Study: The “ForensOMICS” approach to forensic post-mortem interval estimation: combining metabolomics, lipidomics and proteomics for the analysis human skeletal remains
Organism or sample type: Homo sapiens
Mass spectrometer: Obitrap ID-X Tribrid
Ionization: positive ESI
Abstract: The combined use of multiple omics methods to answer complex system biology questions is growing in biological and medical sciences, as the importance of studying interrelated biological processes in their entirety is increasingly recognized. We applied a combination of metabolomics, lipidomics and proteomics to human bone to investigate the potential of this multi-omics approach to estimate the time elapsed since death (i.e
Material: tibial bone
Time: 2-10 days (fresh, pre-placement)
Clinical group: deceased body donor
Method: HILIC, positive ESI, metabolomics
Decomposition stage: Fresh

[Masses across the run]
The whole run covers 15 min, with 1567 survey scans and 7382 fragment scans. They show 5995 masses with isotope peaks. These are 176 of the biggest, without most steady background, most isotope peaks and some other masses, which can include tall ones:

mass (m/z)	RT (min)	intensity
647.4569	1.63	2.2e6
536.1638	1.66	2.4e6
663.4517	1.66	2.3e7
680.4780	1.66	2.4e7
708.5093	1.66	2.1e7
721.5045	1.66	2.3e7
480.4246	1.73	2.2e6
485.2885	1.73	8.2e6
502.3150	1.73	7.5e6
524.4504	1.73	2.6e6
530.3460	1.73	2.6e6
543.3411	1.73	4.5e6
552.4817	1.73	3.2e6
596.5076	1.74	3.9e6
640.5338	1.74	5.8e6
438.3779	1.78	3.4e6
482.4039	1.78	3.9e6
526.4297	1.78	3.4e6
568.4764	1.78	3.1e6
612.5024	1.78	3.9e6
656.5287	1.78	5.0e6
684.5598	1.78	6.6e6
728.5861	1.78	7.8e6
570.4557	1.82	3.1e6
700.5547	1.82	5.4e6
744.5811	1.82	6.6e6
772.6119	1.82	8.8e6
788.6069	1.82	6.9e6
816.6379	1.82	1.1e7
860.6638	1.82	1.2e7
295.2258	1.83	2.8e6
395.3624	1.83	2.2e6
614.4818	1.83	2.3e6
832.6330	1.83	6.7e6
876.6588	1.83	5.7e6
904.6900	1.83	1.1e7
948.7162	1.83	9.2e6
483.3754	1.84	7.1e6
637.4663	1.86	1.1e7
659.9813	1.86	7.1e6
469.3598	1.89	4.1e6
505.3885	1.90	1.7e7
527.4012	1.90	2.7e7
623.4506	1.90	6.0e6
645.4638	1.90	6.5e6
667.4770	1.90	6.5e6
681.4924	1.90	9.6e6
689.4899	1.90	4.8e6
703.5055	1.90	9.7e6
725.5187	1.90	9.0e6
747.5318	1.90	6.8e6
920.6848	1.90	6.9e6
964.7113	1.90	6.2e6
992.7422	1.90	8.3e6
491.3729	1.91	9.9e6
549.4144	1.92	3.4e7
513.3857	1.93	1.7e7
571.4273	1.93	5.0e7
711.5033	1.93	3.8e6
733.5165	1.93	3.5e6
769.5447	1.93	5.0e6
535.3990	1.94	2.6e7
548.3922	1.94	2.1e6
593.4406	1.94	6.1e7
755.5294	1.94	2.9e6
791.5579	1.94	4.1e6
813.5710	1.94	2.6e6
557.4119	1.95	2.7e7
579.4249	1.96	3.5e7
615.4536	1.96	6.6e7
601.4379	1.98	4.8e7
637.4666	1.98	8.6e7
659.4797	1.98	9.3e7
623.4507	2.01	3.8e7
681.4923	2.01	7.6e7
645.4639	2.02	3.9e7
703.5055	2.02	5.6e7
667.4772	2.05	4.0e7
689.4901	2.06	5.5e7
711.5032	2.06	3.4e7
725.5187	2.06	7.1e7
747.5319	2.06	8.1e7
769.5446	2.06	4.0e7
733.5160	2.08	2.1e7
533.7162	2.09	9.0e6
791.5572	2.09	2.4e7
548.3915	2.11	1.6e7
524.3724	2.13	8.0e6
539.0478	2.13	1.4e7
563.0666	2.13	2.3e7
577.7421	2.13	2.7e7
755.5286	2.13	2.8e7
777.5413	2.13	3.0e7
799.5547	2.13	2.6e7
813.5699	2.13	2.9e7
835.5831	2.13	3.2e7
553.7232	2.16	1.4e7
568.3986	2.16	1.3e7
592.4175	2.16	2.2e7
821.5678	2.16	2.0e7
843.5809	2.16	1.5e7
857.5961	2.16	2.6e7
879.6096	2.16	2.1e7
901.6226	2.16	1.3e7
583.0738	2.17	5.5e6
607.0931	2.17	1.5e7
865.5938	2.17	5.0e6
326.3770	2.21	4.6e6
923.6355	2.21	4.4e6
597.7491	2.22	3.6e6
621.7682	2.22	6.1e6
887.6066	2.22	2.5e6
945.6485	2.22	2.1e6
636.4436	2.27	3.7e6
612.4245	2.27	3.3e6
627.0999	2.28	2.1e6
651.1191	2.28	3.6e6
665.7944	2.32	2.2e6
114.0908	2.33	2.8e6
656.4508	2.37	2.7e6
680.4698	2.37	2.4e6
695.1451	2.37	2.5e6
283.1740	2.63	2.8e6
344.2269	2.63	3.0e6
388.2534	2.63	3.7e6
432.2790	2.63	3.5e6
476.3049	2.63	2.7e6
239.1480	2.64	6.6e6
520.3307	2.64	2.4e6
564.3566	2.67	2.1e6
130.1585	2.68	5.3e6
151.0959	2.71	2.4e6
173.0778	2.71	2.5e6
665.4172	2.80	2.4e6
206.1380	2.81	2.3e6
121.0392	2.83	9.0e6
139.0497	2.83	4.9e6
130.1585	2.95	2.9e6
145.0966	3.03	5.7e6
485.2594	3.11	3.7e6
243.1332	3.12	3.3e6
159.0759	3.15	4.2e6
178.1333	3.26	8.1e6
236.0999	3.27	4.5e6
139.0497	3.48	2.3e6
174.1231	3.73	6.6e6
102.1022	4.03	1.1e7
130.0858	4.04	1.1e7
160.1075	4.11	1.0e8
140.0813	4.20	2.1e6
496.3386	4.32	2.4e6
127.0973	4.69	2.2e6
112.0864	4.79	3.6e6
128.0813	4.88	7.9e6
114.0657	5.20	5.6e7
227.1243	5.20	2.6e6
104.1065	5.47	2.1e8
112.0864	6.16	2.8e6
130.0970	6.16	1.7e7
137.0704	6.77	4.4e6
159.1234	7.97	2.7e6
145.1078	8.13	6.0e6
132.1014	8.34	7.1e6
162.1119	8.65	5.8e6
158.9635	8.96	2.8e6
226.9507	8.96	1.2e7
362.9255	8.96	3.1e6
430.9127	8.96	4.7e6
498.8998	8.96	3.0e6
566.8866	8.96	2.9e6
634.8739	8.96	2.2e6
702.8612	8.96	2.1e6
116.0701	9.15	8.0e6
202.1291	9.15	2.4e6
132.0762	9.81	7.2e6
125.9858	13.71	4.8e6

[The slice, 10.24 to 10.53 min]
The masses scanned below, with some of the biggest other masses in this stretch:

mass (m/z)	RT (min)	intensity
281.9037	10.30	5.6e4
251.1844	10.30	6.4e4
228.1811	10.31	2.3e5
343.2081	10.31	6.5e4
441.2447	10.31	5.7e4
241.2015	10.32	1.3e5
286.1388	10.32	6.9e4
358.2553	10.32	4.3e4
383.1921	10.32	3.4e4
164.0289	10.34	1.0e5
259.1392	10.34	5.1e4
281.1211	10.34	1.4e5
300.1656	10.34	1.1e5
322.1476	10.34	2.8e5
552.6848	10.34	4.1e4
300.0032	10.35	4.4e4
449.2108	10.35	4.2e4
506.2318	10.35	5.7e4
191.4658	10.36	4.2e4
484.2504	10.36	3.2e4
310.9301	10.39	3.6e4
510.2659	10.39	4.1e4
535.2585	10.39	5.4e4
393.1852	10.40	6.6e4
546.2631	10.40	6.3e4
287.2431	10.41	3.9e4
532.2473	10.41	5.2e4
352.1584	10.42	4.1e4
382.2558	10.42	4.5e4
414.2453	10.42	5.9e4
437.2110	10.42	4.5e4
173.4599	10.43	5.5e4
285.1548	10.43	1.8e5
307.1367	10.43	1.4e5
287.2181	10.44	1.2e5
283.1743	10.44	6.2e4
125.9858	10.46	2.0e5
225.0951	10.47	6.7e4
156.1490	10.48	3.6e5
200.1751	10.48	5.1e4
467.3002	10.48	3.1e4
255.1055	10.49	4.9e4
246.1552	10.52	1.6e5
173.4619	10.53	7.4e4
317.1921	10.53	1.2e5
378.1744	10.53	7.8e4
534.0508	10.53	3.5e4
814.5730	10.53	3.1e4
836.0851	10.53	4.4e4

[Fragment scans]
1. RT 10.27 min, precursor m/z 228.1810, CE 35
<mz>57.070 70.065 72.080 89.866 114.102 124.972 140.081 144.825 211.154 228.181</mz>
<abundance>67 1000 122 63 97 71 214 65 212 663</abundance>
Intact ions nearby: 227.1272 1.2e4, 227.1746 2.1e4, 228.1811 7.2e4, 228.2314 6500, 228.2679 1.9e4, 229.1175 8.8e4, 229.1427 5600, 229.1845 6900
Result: Ion C10H22N5O+, likely [M+H]+ of C10H21N5O; structure open. (p = 0.97). Class: Carboxylic acids and derivatives.
Peak formulas, by exact mass:
- 57.070 C4H9+
- 70.065 C4H8N+
- 72.080 C4H10N+
- 114.102 C5H12N3+
- 140.081 C6H10N3O+ (loss of C4H12N2)
- 211.154 C10H19N4O+ (loss of NH3)
- 228.181 precursor
Possible structures for C10H21N5O [M+H]+ (probability):
- N=C(N)NCCCCNC(=O)C1CCCN1 (in silico), p=0.16
- none of these, p=0.84

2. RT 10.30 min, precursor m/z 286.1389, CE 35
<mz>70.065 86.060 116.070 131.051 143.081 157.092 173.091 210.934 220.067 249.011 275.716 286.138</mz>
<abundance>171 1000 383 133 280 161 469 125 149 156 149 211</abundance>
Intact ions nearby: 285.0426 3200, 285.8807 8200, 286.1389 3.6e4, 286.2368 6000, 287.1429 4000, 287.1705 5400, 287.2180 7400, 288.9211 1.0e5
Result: Ion C12H20N3O5+, likely [M+H]+ of C12H19N3O5; structure open. (p = 0.95). Class: Carboxylic acids and derivatives.
Peak formulas, by exact mass:
- 70.065 C4H8N+
- 86.060 C4H8NO+
- 116.070 C5H10NO2+
- 143.081 C6H11N2O2+
- 173.091 C7H13N2O3+
- 286.138 precursor
Possible structures for C12H19N3O5 [M+H]+ (probability):
- O=C(NCC(=O)N1CCCC1C(=O)O)C1CC(O)CN1 (in silico), p=0.22
- none of these, p=0.78

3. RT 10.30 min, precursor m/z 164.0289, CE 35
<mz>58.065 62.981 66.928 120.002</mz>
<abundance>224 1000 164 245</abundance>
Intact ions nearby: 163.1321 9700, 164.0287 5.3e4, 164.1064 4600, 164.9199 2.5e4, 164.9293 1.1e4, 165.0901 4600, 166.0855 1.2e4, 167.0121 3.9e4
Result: Likely inorganic or metal-containing ion. This scan alone may not settle the call. (p = 0.78)

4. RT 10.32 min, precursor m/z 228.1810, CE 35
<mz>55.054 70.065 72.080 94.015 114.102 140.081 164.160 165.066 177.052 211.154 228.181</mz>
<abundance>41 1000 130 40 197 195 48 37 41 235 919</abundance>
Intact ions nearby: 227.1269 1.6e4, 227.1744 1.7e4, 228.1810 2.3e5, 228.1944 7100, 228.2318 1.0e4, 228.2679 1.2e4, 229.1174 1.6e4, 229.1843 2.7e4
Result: Ion C10H22N5O+, likely [M+H]+ of C10H21N5O; structure open. (p = 0.98). Class: Carboxylic acids and derivatives.
Peak formulas, by exact mass:
- 55.054 C4H7+
- 70.065 C4H8N+
- 72.080 C4H10N+
- 114.102 C5H12N3+
- 140.081 C6H10N3O+ (loss of C4H12N2)
- 211.154 C10H19N4O+ (loss of NH3)
- 228.181 precursor
Possible structures for C10H21N5O [M+H]+ (probability):
- N=C(N)NCCCCNC(=O)C1CCCN1 (in silico), p=0.16
- none of these, p=0.84

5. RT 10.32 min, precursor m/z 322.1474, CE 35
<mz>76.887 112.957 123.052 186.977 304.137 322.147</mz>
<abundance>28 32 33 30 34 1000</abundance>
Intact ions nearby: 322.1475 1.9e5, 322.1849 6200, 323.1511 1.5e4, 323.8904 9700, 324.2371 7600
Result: Best ion formula, uncertain: C12H21N5NaO4+. This scan alone may not settle the call.

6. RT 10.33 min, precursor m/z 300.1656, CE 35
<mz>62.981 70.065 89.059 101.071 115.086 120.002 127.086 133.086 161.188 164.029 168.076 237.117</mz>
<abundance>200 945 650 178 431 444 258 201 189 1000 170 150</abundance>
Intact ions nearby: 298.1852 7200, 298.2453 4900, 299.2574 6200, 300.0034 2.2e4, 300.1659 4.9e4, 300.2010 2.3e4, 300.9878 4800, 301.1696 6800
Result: Ion C12H22N5O4+, likely [M+H]+ of C12H21N5O4; structure open. This scan alone may not settle the call. (p = 0.92).
Peak formulas, by exact mass:
- 70.065 C4H8N+
- 89.059 C4H9O2+
- 101.071 C4H9N2O+
- 115.086 C5H11N2O+
- 127.086 C6H11N2O+
- 133.086 C6H13O3+
- 168.076 C7H10N3O2+
Possible structures for C12H21N5O4 [M+H]+ (probability):
- NC(=O)CCC(N)C(=O)NCC(=O)N1CCCC1C(N)=O (in silico), p=0.13
- none of these, p=0.87

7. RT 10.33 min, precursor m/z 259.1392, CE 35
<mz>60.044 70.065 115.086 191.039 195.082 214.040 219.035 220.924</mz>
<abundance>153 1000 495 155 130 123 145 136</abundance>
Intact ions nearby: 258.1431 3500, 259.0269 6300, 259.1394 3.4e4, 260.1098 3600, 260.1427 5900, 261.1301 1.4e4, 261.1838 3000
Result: Ion C10H19N4O4+, likely [M+H]+ of C10H18N4O4; structure open. (p = 0.97). Class: Polypeptides.
Peak formulas, by exact mass:
- 60.044 C2H6NO+
- 70.065 C4H8N+
- 115.086 C5H11N2O+
Possible structures for C10H18N4O4 [M+H]+ (probability):
- NC(=O)C1CCCN1C(=O)CNC(=O)C(N)CO (in silico), p=0.10
- NCC(=O)NC(CO)C(=O)N1CCCC1C(N)=O (in silico), p=0.04
- none of these, p=0.86

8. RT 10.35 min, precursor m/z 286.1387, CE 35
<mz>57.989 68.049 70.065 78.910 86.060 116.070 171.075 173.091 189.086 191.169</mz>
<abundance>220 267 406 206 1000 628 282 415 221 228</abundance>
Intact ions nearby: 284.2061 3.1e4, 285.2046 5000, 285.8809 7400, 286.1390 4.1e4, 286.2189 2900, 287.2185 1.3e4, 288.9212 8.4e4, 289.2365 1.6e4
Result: Ion C12H20N3O5+, likely [M+H]+ of C12H19N3O5; structure open. (p = 0.97). Class: Carboxylic acids and derivatives.
Peak formulas, by exact mass:
- 68.049 C4H6N+
- 70.065 C4H8N+
- 86.060 C4H8NO+
- 116.070 C5H10NO2+
- 171.075 C7H11N2O3+
- 173.091 C7H13N2O3+
- 189.086 C7H13N2O4+ (loss of C5H7NO)
Possible structures for C12H19N3O5 [M+H]+ (probability):
- O=C(NCC(=O)N1CCCC1C(=O)O)C1CC(O)CN1 (in silico), p=0.22
- none of these, p=0.78

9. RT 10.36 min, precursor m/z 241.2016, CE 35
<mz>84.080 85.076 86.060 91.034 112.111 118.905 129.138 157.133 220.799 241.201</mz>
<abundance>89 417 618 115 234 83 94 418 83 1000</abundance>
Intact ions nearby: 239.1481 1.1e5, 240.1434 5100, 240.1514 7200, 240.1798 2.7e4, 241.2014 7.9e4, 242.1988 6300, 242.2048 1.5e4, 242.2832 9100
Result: Ion C12H25N4O+, likely [M+H]+ of C12H24N4O; structure open. (p = 0.93). Class: Carboxylic acids and derivatives.
Peak formulas, by exact mass:
- 84.080 C5H10N+
- 85.076 C4H9N2+
- 86.060 C4H8NO+
- 112.111 C7H14N+
- 129.138 C7H17N2+
- 157.133 C8H17N2O+ (loss of C4H8N2)
- 241.201 precursor

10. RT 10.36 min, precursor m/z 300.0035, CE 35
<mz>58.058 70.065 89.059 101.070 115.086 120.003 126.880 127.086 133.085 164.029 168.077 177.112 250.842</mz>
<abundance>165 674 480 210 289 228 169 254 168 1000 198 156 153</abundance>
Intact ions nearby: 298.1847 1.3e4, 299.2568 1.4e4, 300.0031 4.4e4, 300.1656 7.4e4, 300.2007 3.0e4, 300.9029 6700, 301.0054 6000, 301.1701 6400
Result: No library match. Formula: undetermined. The spectrum may be mixed.

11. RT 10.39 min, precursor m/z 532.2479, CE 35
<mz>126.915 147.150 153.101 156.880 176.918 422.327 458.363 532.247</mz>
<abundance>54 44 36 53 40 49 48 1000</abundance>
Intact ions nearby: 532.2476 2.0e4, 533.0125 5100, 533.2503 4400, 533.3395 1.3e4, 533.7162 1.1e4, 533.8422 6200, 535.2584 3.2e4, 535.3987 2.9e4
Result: Best ion formula, uncertain: C22H35N7NaO7+. Another ion of the same compound would help confirm this.

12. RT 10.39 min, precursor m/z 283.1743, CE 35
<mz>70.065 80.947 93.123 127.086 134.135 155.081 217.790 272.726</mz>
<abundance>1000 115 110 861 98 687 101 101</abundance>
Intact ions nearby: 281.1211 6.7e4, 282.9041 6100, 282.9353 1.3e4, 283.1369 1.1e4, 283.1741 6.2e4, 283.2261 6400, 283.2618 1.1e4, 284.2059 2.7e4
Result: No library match. Formula: undetermined.

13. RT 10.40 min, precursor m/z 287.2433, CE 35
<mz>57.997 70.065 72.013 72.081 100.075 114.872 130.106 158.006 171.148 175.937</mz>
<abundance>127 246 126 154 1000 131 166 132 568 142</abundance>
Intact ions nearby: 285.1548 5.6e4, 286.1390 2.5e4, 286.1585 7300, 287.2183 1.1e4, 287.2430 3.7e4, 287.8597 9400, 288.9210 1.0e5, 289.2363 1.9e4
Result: Tentatively N1,N12-Diacetylspermine, CC(=O)NCCCNCCCCNCCCNC(C)=O (C14H30N4O2, [M+H]+). (p = 0.69). Class: Carboximidic acids and derivatives.
Peak formulas, by exact mass:
- 70.065 C4H8N+
- 72.081 C4H10N+
- 100.075 C5H10NO+
- 171.148 C9H19N2O+
Possible structures for C14H30N4O2 [M+H]+ (probability):
- N1,N12-Diacetylspermine, CC(=O)NCCCNCCCCNCCCNC(C)=O, p=0.69
- none of these, p=0.31

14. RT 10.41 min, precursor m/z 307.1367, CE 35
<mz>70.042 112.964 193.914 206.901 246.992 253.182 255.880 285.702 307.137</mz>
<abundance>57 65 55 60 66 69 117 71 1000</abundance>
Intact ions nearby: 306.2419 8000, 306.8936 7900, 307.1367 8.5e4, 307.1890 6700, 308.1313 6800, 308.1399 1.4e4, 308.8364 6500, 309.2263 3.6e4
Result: Composition C12H20N4NaO4+; not identified further. Another ion of the same compound would help confirm this.

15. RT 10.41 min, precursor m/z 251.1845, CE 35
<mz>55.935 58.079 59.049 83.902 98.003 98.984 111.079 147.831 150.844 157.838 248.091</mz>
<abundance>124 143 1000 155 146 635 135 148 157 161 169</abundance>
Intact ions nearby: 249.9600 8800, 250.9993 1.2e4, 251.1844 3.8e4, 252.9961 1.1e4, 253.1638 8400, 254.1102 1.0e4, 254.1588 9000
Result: Best ion formula, uncertain: C12H27O5+. This scan alone may not settle the call. Much of the strong signal is not assigned to this ion.

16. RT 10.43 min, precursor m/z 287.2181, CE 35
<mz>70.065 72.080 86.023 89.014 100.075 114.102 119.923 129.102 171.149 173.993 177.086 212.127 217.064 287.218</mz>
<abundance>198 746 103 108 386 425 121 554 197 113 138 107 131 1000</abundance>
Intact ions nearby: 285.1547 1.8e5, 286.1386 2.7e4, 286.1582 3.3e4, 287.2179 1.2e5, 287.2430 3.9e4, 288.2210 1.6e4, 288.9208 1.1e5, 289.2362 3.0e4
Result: Ion C12H27N6O2+, likely [M+H]+ of C12H26N6O2; structure open. (p = 0.83). Class: Carboxylic acids and derivatives.
Peak formulas, by exact mass:
- 70.065 C4H8N+
- 72.080 C4H10N+
- 86.023 C3H4NO2+
- 100.075 C5H10NO+
- 114.102 C5H12N3+
- 129.102 C6H13N2O+
- 171.149 C9H19N2O+
- 287.218 precursor
Possible structures for C12H26N6O2 [M+H]+ (probability):
- CC(C)C(NC(=O)CN)C(=O)NCCCCN=C(N)N (in silico), p=0.19
- none of these, p=0.81

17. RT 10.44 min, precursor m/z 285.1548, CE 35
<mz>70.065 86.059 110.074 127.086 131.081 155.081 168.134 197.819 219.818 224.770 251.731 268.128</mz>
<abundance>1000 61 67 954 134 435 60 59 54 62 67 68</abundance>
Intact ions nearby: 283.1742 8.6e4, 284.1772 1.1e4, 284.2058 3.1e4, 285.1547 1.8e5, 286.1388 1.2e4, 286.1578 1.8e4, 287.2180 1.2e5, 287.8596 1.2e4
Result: Ion C12H21N4O4+, likely [M+H]+ of C12H20N4O4; structure open. (p = 0.99). Class: Carboxylic acids and derivatives.
Peak formulas, by exact mass:
- 70.065 C4H8N+
- 86.059 C4H8NO+
- 127.086 C6H11N2O+
- 131.081 C5H11N2O2+
- 155.081 C7H11N2O2+
- 268.128 C12H18N3O4+ (loss of NH3)
Possible structures for C12H20N4O4 [M+H]+ (probability):
- NCC(=O)N1CCCC1C(=O)N1CC(O)CC1C(N)=O (in silico), p=0.14
- none of these, p=0.86

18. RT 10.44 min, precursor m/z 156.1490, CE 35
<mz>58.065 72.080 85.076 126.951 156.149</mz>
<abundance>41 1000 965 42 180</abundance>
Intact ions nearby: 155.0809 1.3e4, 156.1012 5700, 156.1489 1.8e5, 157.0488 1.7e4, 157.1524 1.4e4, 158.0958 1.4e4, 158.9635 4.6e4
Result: Ion C8H18N3+, likely [M+H]+ of C8H17N3; structure open. (p = 0.96).
Peak formulas, by exact mass:
- 58.065 C3H8N+ (loss of C5H10N2)
- 72.080 C4H10N+ (loss of C4H8N2)
- 85.076 C4H9N2+ (loss of C4H9N)
- 156.149 precursor

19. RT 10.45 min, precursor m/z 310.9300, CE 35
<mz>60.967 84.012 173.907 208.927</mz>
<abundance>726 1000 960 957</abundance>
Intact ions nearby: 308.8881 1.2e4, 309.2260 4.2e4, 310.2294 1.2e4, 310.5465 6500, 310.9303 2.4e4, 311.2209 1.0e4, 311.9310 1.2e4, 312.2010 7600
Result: Likely inorganic or metal-containing ion. (p = 0.65)

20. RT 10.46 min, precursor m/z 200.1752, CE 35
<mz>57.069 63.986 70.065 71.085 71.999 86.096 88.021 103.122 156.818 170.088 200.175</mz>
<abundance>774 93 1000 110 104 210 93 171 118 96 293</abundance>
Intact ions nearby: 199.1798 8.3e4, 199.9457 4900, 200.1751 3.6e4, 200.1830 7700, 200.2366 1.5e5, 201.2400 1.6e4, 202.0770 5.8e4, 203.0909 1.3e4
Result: Ion C10H22N3O+, likely [M+H]+ of C10H21N3O; structure open. (p = 0.87) Class: Carboxylic acids and derivatives. The spectrum may be mixed.
Peak formulas, by exact mass:
- 57.069 C4H9+
- 70.065 C4H8N+
- 71.085 C5H11+
- 86.096 C5H12N+
- 103.122 C5H15N2+ (loss of C5H7NO)
- 200.175 precursor
Possible structures for C10H21N3O [M+H]+ (probability):
- N-(5-aminopentyl)pyrrolidine-2-carboxamide, NCCCCCNC(=O)C1CCCN1 (in silico), p=0.20
- none of these, p=0.80

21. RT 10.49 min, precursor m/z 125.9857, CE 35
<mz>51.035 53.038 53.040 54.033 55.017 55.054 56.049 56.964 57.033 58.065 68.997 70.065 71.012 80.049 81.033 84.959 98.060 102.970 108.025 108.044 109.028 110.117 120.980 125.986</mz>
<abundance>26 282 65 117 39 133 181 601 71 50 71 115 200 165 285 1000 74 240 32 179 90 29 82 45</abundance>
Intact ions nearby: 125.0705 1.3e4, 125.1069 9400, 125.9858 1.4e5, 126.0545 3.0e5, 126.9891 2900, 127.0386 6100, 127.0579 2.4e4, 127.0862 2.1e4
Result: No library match. Formula: undetermined. The spectrum may be mixed.

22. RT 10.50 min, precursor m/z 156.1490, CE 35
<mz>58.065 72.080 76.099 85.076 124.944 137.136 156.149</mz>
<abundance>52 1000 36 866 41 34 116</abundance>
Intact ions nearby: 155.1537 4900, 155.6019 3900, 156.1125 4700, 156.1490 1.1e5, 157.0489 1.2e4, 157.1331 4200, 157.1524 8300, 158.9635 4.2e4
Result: Ion C8H18N3+, likely [M+H]+ of C8H17N3; structure open. (p = 0.92).
Peak formulas, by exact mass:
- 58.065 C3H8N+ (loss of C5H10N2)
- 72.080 C4H10N+ (loss of C4H8N2)
- 85.076 C4H9N2+ (loss of C4H9N)
- 156.149 precursor

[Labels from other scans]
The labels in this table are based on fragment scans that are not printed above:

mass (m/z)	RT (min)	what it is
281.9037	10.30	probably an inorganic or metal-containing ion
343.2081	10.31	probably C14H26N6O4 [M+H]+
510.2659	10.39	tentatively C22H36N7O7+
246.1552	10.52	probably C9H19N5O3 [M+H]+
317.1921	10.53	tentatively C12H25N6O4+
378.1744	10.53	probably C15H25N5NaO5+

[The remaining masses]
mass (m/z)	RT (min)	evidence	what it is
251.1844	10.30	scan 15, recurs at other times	tentatively C12H27O5+ (the spectrum may be mixed) (perhaps background, or a peak's tail)
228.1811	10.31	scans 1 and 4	probably C10H21N5O [M+H]+
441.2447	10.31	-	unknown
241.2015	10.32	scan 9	probably C12H24N4O [M+H]+
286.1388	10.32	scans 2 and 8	probably C12H19N3O5 [M+H]+
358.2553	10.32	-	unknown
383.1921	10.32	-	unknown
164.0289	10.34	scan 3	probably an inorganic or metal-containing ion
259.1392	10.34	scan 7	probably C10H18N4O4 [M+H]+
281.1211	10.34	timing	probably [M+Na]+ of the molecule that gives 259.1392 (C10H18N4O4)
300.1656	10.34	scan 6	probably C12H21N5O4 [M+H]+
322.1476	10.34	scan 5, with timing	probably [M+Na]+ of the molecule that gives 300.1656 (C12H21N5O4)
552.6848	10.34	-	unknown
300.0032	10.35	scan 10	unknown
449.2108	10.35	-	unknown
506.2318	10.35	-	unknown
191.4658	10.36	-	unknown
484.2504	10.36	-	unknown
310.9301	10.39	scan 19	probably an inorganic or metal-containing ion
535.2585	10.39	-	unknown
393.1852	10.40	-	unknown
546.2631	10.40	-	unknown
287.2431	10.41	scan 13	tentatively N1,N12-Diacetylspermine, C14H30N4O2 [M+H]+
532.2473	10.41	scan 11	tentatively C22H35N7NaO7+
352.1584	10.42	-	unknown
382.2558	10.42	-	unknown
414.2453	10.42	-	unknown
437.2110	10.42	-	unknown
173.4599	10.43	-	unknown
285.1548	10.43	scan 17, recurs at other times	probably C12H20N4O4 [M+H]+ (perhaps background, or a peak's tail)
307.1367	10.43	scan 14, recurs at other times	probably C12H20N4NaO4+ (perhaps background, or a peak's tail)
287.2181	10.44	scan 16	probably C12H26N6O2 [M+H]+
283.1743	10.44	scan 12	unknown
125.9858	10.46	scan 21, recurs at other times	unknown (perhaps background, or a peak's tail)
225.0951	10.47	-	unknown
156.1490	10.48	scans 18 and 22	probably C8H17N3 [M+H]+
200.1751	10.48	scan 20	probably C10H21N3O [M+H]+ (the spectrum may be mixed)
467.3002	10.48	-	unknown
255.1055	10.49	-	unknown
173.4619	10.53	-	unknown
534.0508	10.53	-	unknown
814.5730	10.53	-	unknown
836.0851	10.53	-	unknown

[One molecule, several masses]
- At 10.34 min, 2 masses probably come from one molecule, C12H21N5O4: 300.1656 [M+H]+ and 322.1476 [M+Na]+.
- At 10.34 min, 2 masses probably come from one molecule, C10H18N4O4: 259.1392 [M+H]+ and 281.1211 [M+Na]+.